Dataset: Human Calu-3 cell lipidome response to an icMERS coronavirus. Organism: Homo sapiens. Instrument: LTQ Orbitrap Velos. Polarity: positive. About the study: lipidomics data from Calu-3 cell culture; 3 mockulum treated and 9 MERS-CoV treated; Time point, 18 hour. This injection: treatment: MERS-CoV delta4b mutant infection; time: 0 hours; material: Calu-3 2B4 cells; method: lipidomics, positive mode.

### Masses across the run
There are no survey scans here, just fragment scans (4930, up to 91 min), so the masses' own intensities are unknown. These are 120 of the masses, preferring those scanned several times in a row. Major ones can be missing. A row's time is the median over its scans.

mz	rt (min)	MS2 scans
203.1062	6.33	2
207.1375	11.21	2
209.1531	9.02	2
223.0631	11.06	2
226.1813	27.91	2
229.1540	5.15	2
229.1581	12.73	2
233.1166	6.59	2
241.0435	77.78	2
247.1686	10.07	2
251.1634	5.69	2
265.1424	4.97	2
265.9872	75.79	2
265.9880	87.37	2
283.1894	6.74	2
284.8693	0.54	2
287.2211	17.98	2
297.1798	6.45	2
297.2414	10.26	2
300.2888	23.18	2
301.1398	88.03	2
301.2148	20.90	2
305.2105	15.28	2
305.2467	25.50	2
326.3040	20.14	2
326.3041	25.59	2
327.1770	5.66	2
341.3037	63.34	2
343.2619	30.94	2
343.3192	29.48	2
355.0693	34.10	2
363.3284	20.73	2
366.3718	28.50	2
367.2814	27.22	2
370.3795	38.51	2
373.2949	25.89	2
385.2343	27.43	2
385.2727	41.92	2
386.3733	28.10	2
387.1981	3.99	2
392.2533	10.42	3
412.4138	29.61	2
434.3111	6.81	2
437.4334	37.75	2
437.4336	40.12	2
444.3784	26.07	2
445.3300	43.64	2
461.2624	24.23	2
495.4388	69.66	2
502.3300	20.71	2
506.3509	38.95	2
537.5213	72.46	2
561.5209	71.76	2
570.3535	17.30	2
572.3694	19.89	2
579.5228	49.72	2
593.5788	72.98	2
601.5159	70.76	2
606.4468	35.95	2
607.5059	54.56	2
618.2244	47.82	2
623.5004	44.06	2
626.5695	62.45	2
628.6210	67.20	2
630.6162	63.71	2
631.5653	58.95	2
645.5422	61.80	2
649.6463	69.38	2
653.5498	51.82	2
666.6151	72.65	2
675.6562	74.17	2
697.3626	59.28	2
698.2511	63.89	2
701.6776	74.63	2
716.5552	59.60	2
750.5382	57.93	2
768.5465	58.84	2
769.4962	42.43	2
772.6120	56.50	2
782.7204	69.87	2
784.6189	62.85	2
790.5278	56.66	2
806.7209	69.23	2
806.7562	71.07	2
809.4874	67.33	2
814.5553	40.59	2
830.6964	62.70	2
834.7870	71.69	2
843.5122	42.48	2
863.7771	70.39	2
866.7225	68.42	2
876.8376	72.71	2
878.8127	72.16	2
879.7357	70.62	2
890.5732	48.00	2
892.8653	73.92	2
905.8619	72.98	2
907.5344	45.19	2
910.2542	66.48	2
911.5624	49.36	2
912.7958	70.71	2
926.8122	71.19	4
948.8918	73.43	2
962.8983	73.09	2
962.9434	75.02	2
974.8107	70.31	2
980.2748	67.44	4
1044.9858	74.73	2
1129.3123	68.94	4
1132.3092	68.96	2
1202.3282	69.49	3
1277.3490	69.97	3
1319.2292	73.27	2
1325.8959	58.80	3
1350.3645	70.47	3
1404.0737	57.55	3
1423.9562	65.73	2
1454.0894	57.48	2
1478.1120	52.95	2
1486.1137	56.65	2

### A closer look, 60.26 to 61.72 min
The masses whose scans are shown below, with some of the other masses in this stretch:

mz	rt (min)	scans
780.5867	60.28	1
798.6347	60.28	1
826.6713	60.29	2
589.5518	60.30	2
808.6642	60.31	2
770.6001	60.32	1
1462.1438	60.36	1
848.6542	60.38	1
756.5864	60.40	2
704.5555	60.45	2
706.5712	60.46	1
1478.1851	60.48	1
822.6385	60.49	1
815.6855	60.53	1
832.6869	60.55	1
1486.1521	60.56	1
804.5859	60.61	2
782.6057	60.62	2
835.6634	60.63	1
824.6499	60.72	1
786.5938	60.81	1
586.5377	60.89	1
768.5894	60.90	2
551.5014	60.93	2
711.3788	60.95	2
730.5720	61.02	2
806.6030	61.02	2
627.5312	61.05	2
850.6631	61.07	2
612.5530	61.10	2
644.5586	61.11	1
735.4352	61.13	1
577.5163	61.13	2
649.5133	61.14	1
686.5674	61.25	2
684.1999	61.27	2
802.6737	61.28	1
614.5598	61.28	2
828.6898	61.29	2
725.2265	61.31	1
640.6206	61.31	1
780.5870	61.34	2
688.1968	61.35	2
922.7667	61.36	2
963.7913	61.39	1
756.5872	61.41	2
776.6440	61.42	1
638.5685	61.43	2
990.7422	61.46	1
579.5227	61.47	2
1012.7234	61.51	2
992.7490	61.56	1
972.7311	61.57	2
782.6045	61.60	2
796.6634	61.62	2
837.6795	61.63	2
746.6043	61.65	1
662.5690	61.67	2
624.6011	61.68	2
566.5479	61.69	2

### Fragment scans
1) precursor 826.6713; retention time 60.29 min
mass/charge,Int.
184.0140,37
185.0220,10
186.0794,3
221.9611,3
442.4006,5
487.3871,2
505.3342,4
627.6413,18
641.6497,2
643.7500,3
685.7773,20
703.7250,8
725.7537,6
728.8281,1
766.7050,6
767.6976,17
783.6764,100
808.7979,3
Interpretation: Ion formula probably C48H92NO9+. This scan alone may not settle the call.

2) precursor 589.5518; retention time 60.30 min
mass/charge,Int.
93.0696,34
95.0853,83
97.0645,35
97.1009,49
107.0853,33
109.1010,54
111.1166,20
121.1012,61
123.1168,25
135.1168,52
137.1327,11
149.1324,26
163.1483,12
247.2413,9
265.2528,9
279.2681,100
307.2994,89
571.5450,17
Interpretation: Composition C39H73O3+; not identified further.
Peaks: 571.5450 C39H71O2+ (H2O lost) | 307.2994 C21H39O+ | 279.2681 C19H35O+ | 265.2528 C18H33O+ | 247.2413 C18H31+ | 163.1483 C12H19+ | 149.1324 C11H17+ | 137.1327 C10H17+ | 135.1168 C10H15+ | 123.1168 C9H15+ | 121.1012 C9H13+ | 111.1166 C8H15+ | 109.1010 C8H13+ | 107.0853 C8H11+ | 97.1009 C7H13+ | 97.0645 C6H9O+ | 95.0853 C7H11+ | 93.0696 C7H9+

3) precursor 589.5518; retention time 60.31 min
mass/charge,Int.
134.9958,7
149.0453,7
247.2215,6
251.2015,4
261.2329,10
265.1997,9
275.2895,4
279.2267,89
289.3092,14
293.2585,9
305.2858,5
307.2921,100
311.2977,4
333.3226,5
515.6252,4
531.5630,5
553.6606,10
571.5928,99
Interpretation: Composition C39H73O3+; not identified further. This scan alone may not settle the call. Much of the strong signal is not assigned to this ion.

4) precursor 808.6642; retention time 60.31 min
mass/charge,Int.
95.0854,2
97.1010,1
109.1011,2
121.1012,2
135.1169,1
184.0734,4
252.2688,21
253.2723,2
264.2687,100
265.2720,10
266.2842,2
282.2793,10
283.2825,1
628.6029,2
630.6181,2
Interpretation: Fragments are those of a hexosylceramide. Mass fits HexCer 18:1;O2/24:2, C48H89NO8, as [M+H]+.
Peaks: 282.2793 C18H36NO+ | 264.2687 C18H34N+ | 252.2688 C17H34N+

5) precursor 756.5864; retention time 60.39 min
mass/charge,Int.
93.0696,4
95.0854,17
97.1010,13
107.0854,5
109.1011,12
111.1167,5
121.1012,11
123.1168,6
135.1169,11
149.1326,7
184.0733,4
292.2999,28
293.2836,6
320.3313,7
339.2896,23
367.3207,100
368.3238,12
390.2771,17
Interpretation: Composition C43H83NO7P+; not identified further.
Peaks: 390.2771 C20H41NO4P+ | 367.3207 C23H43O3+ | 339.2896 C21H39O3+ | 320.3313 C22H42N+ | 293.2836 C20H37O+ | 292.2999 C20H38N+ | 149.1326 C11H17+ | 135.1169 C10H15+ | 123.1168 C9H15+ | 121.1012 C9H13+ | 111.1167 C8H15+ | 109.1011 C8H13+ | 107.0854 C8H11+ | 97.1010 C7H13+ | 95.0854 C7H11+ | 93.0696 C7H9+

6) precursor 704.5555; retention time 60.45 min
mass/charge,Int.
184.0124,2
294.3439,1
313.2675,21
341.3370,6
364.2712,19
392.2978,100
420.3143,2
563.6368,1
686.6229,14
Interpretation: Composition C39H79NO7P+; not identified further. This scan alone may not settle the call.

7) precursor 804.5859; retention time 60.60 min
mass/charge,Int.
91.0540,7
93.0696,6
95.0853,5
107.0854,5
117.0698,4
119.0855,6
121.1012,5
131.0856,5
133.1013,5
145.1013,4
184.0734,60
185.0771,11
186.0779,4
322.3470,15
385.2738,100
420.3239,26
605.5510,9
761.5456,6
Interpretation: Composition C47H83NO7P+; not identified further. Class: Glycerophospholipids.
Peaks: 761.5456 C45H78O7P+ (C2H5N lost) | 605.5510 C39H73O4+ | 420.3239 C22H47NO4P+ | 385.2738 C25H37O3+ | 322.3470 C22H44N+ | 184.0734 C5H15NO4P+ | 145.1013 C11H13+ | 133.1013 C10H13+ | 131.0856 C10H11+ | 121.1012 C9H13+ | 119.0855 C9H11+ | 107.0854 C8H11+ | 95.0853 C7H11+ | 93.0696 C7H9+ | 91.0540 C7H7+

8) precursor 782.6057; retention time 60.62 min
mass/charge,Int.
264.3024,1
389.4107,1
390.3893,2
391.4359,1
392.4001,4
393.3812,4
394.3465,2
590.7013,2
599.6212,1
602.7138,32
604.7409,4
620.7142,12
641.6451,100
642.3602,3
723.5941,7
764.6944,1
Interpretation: Ion formula probably C45H85NO7P+. This scan alone may not settle the call.

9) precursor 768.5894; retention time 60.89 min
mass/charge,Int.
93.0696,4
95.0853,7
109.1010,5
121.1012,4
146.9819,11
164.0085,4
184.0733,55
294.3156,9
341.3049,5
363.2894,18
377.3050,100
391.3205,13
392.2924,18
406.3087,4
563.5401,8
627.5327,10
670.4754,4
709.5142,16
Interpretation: Composition C44H83NO7P+; not identified further.
Peaks: 709.5142 C41H74O7P+ (C3H9N lost) | 627.5327 C41H71O4+ | 563.5401 C37H71O3+ | 392.2924 C20H43NO4P+ | 391.3205 C25H43O3+ | 377.3050 C24H41O3+ | 363.2894 C23H39O3+ | 341.3049 C21H41O3+ | 294.3156 C20H40N+ | 184.0733 C5H15NO4P+ | 121.1012 C9H13+ | 109.1010 C8H13+ | 95.0853 C7H11+

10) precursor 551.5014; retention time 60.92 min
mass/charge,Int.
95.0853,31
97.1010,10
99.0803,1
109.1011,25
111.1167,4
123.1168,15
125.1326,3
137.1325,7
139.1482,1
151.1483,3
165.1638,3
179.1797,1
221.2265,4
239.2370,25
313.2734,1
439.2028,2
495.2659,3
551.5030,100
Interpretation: Composition C35H67O4+; not identified further.
Peaks: 551.5030 C35H67O4+ precursor | 239.2370 C16H31O+ | 221.2265 C16H29+ | 165.1638 C12H21+ | 151.1483 C11H19+ | 137.1325 C10H17+ | 125.1326 C9H17+ | 123.1168 C9H15+ | 111.1167 C8H15+ | 109.1011 C8H13+ | 97.1010 C7H13+ | 95.0853 C7H11+

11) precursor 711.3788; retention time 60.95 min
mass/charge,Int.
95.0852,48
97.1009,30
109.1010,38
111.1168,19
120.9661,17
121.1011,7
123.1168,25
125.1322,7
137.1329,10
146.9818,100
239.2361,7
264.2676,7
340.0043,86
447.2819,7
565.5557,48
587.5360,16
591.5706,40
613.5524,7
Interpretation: Low-mass fragments fit 137.1329 C10H17+, 125.1322 C9H17+, 123.1168 C9H15+, 121.1011 C9H13+, 111.1168 C8H15+, 109.1010 C8H13+, 97.1009 C7H13+, 95.0852 C7H11+.

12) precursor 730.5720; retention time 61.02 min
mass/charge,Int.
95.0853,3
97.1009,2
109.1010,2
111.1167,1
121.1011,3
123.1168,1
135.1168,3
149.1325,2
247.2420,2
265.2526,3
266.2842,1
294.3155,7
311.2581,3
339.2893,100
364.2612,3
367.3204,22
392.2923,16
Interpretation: Composition C41H81NO7P+; not identified further. Class: Glycerophospholipids.
Peaks: 392.2923 C20H43NO4P+ | 367.3204 C23H43O3+ | 339.2893 C21H39O3+ | 294.3155 C20H40N+

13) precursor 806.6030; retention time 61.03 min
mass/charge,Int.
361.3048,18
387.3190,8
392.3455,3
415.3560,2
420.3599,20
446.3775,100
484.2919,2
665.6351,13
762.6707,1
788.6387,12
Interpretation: Composition C47H85NO7P+; not identified further. This scan alone may not settle the call.
Peaks: 446.3775 C25H53NO3P+ | 420.3599 C23H51NO3P+

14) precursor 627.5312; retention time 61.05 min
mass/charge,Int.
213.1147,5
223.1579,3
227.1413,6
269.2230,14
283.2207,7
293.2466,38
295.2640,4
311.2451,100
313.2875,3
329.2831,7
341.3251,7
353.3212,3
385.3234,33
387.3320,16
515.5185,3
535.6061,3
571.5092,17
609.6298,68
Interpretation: Composition C41H71O4+; not identified further. This scan alone may not settle the call. Much of the strong signal is not assigned to this ion.

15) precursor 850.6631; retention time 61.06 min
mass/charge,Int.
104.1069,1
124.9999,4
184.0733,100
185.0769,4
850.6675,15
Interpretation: Likely formula C50H92NO7P ([M+H]+, ion C50H93NO7P+).
Peaks: 850.6675 C50H93NO7P+ precursor | 184.0733 C5H15NO4P+ | 124.9999 C2H6O4P+

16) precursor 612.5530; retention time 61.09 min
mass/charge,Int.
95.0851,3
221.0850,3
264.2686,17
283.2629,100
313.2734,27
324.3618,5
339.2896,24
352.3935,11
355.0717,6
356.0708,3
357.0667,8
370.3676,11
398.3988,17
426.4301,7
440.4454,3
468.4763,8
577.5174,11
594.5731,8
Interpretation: [M+NH4]+ of DG 16:0_18:1, C37H70O5 (rule-based lipid annotation).
Peaks: 577.5174 C37H69O4+ (H2O + NH3 lost) | 468.4763 C30H62NO2+ | 426.4301 C27H56NO2+ | 398.3988 C25H52NO2+ | 370.3676 C23H48NO2+ | 352.3935 C24H50N+ | 339.2896 C21H39O3+ | 324.3618 C22H46N+ | 313.2734 C19H37O3+ | 283.2629 C18H35O2+ | 264.2686 C18H34N+

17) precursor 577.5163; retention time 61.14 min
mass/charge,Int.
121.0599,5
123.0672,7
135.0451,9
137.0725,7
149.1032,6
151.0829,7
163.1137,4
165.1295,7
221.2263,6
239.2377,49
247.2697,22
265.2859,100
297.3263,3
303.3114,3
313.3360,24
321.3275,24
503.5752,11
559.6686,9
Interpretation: Composition C37H69O4+; not identified further. This scan alone may not settle the call. Much of the strong signal is not assigned to this ion.

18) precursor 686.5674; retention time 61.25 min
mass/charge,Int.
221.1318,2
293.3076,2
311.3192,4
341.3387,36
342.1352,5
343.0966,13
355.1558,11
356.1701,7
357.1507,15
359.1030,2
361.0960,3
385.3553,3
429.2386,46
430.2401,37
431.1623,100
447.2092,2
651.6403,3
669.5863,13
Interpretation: Composition C43H76NO5+; not identified further. This scan alone may not settle the call. Much of the strong signal is not assigned to this ion.

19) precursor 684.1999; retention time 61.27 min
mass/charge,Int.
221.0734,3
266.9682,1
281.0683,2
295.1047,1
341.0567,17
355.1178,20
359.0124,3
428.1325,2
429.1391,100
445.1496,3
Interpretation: Reads as siloxane background ion. This scan alone may not settle the call.

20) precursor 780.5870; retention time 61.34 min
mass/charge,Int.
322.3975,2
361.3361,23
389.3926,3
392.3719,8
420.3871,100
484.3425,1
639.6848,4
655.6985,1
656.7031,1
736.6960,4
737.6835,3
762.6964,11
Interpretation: Composition C45H83NO7P+; not identified further. This scan alone may not settle the call.

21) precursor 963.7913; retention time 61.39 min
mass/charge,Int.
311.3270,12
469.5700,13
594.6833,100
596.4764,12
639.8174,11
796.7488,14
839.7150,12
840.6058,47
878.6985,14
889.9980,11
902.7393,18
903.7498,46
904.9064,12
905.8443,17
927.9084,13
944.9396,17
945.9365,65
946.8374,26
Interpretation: Ion formula probably C57H107N2O9+. Another ion of the same compound would help confirm this.

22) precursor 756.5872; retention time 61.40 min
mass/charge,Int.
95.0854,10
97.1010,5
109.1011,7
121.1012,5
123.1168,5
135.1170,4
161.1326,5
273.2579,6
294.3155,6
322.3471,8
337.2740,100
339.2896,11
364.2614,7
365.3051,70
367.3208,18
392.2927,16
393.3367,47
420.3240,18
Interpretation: Composition C43H83NO7P+; not identified further.
Peaks: 420.3240 C22H47NO4P+ | 393.3367 C25H45O3+ | 392.2927 C20H43NO4P+ | 367.3208 C23H43O3+ | 365.3051 C23H41O3+ | 364.2614 C18H39NO4P+ | 339.2896 C21H39O3+ | 337.2740 C21H37O3+ | 322.3471 C22H44N+ | 294.3155 C20H40N+ | 273.2579 C20H33+ | 161.1326 C12H17+ | 135.1170 C10H15+ | 123.1168 C9H15+ | 121.1012 C9H13+ | 109.1011 C8H13+ | 97.1010 C7H13+ | 95.0854 C7H11+

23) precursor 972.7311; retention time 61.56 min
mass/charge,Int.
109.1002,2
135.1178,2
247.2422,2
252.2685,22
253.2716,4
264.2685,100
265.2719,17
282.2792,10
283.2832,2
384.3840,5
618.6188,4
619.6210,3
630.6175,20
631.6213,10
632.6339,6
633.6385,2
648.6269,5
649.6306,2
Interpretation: Likely formula C54H101NO13 ([M+H]+, ion C54H102NO13+). Class: Sphingolipids.
Peaks: 648.6269 C42H82NO3+ | 632.6339 C42H82NO2+ | 630.6175 C42H80NO2+ | 618.6188 C41H80NO2+ | 384.3840 C24H50NO2+ | 282.2792 C18H36NO+ | 264.2685 C18H34N+ | 252.2685 C17H34N+

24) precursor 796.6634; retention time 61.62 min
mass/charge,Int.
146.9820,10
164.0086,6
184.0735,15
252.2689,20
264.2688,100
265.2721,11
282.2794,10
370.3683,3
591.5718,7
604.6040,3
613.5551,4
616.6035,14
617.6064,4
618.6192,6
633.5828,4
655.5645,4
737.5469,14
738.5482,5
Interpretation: [M+H]+ of HexCer 18:1;O2/23:1, C47H89NO8 (rule-based lipid annotation). Double-bond positions are not determined.
Peaks: 633.5828 C41H77O4+ | 618.6192 C41H80NO2+ | 616.6035 C41H78NO2+ | 591.5718 C39H75O3+ | 282.2794 C18H36NO+ | 264.2688 C18H34N+ | 252.2689 C17H34N+

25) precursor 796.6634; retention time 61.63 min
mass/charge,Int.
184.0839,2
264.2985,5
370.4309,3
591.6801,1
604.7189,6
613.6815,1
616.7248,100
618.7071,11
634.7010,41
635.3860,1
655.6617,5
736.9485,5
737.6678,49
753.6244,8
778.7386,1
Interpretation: Composition C47H90NO8+; not identified further. This scan alone may not settle the call.

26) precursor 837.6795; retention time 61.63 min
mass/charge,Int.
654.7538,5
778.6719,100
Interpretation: Probably SM 42:1;O2, C47H95N2O6P, as [M+Na]+. This scan alone may not settle the call.

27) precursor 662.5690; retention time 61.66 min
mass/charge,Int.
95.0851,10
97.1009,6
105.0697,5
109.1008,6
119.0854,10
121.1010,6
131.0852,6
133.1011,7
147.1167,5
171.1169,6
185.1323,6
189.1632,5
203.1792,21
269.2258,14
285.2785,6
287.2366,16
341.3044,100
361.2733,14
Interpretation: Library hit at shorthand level: DG 18:0_20:4 | C41H72O5 | [M+NH4]+.
Peaks: 361.2733 C23H37O3+ | 341.3044 C21H41O3+ | 287.2366 C20H31O+ | 285.2785 C18H37O2+ | 269.2258 C20H29+ | 203.1792 C15H23+ | 189.1632 C14H21+ | 185.1323 C14H17+ | 171.1169 C13H15+ | 147.1167 C11H15+ | 133.1011 C10H13+ | 131.0852 C10H11+ | 121.1010 C9H13+ | 119.0854 C9H11+ | 109.1008 C8H13+ | 105.0697 C8H9+ | 97.1009 C7H13+ | 95.0851 C7H11+

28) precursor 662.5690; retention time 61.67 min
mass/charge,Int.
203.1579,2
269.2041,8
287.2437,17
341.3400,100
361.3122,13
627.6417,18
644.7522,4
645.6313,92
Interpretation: Ion formula probably C41H76NO5+. This scan alone may not settle the call.

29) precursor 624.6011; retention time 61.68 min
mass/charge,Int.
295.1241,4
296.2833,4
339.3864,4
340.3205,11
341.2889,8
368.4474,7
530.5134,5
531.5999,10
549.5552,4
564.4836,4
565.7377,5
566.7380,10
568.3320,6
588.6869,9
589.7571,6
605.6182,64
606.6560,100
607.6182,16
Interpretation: Reads as siloxane background ion. This scan alone may not settle the call.

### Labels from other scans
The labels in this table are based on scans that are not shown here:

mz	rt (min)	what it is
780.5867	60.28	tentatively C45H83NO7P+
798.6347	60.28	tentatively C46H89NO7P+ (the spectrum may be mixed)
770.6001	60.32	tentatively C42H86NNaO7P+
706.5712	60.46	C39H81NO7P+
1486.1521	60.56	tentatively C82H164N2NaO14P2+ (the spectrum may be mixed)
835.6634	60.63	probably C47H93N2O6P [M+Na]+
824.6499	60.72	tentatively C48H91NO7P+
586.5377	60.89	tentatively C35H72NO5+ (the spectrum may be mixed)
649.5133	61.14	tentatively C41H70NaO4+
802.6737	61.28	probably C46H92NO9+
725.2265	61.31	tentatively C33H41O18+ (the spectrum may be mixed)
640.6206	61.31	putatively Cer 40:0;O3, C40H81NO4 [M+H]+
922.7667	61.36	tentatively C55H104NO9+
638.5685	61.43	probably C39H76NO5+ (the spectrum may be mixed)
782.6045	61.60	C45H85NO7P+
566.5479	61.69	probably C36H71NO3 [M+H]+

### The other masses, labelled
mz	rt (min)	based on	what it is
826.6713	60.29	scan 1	tentatively C48H92NO9+
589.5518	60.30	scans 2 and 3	C39H73O3+
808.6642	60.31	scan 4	HexCer 18:1;O2/24:2, C48H89NO8 [M+H]+
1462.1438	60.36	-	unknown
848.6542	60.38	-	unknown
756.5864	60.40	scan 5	C43H83NO7P+
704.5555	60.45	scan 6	probably C39H79NO7P+
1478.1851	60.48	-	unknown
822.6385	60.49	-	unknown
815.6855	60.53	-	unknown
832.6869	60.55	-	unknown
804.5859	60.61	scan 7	C47H83NO7P+
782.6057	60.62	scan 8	tentatively C45H85NO7P+
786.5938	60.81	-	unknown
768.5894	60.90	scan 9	C44H83NO7P+
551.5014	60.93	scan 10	C35H67O4+
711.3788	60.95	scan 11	unknown
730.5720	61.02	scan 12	C41H81NO7P+
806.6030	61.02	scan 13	probably C47H85NO7P+
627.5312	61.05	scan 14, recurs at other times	probably C41H71O4+ (the spectrum may be mixed) (perhaps background, or a peak's tail)
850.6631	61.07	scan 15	probably C50H92NO7P [M+H]+
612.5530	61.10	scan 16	DG 16:0_18:1, C37H70O5 [M+NH4]+
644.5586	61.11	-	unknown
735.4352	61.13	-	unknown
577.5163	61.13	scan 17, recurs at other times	probably C37H69O4+ (the spectrum may be mixed) (perhaps background, or a peak's tail)
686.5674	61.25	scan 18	probably C43H76NO5+ (the spectrum may be mixed)
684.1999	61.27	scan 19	probably a siloxane background ion
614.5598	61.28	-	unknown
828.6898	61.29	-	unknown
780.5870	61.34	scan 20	probably C45H83NO7P+
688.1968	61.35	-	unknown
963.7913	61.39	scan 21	tentatively C57H107N2O9+
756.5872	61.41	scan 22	C43H83NO7P+
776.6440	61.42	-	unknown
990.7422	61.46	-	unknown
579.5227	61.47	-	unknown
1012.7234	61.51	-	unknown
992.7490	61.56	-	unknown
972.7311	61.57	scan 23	probably C54H101NO13 [M+H]+
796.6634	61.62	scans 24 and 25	HexCer 18:1;O2/23:1, C47H89NO8 [M+H]+
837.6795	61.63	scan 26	likely SM 42:1;O2, C47H95N2O6P [M+Na]+
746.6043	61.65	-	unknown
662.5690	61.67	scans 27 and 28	putatively DG 18:0_20:4, C41H72O5 [M+NH4]+
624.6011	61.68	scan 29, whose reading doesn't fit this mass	unknown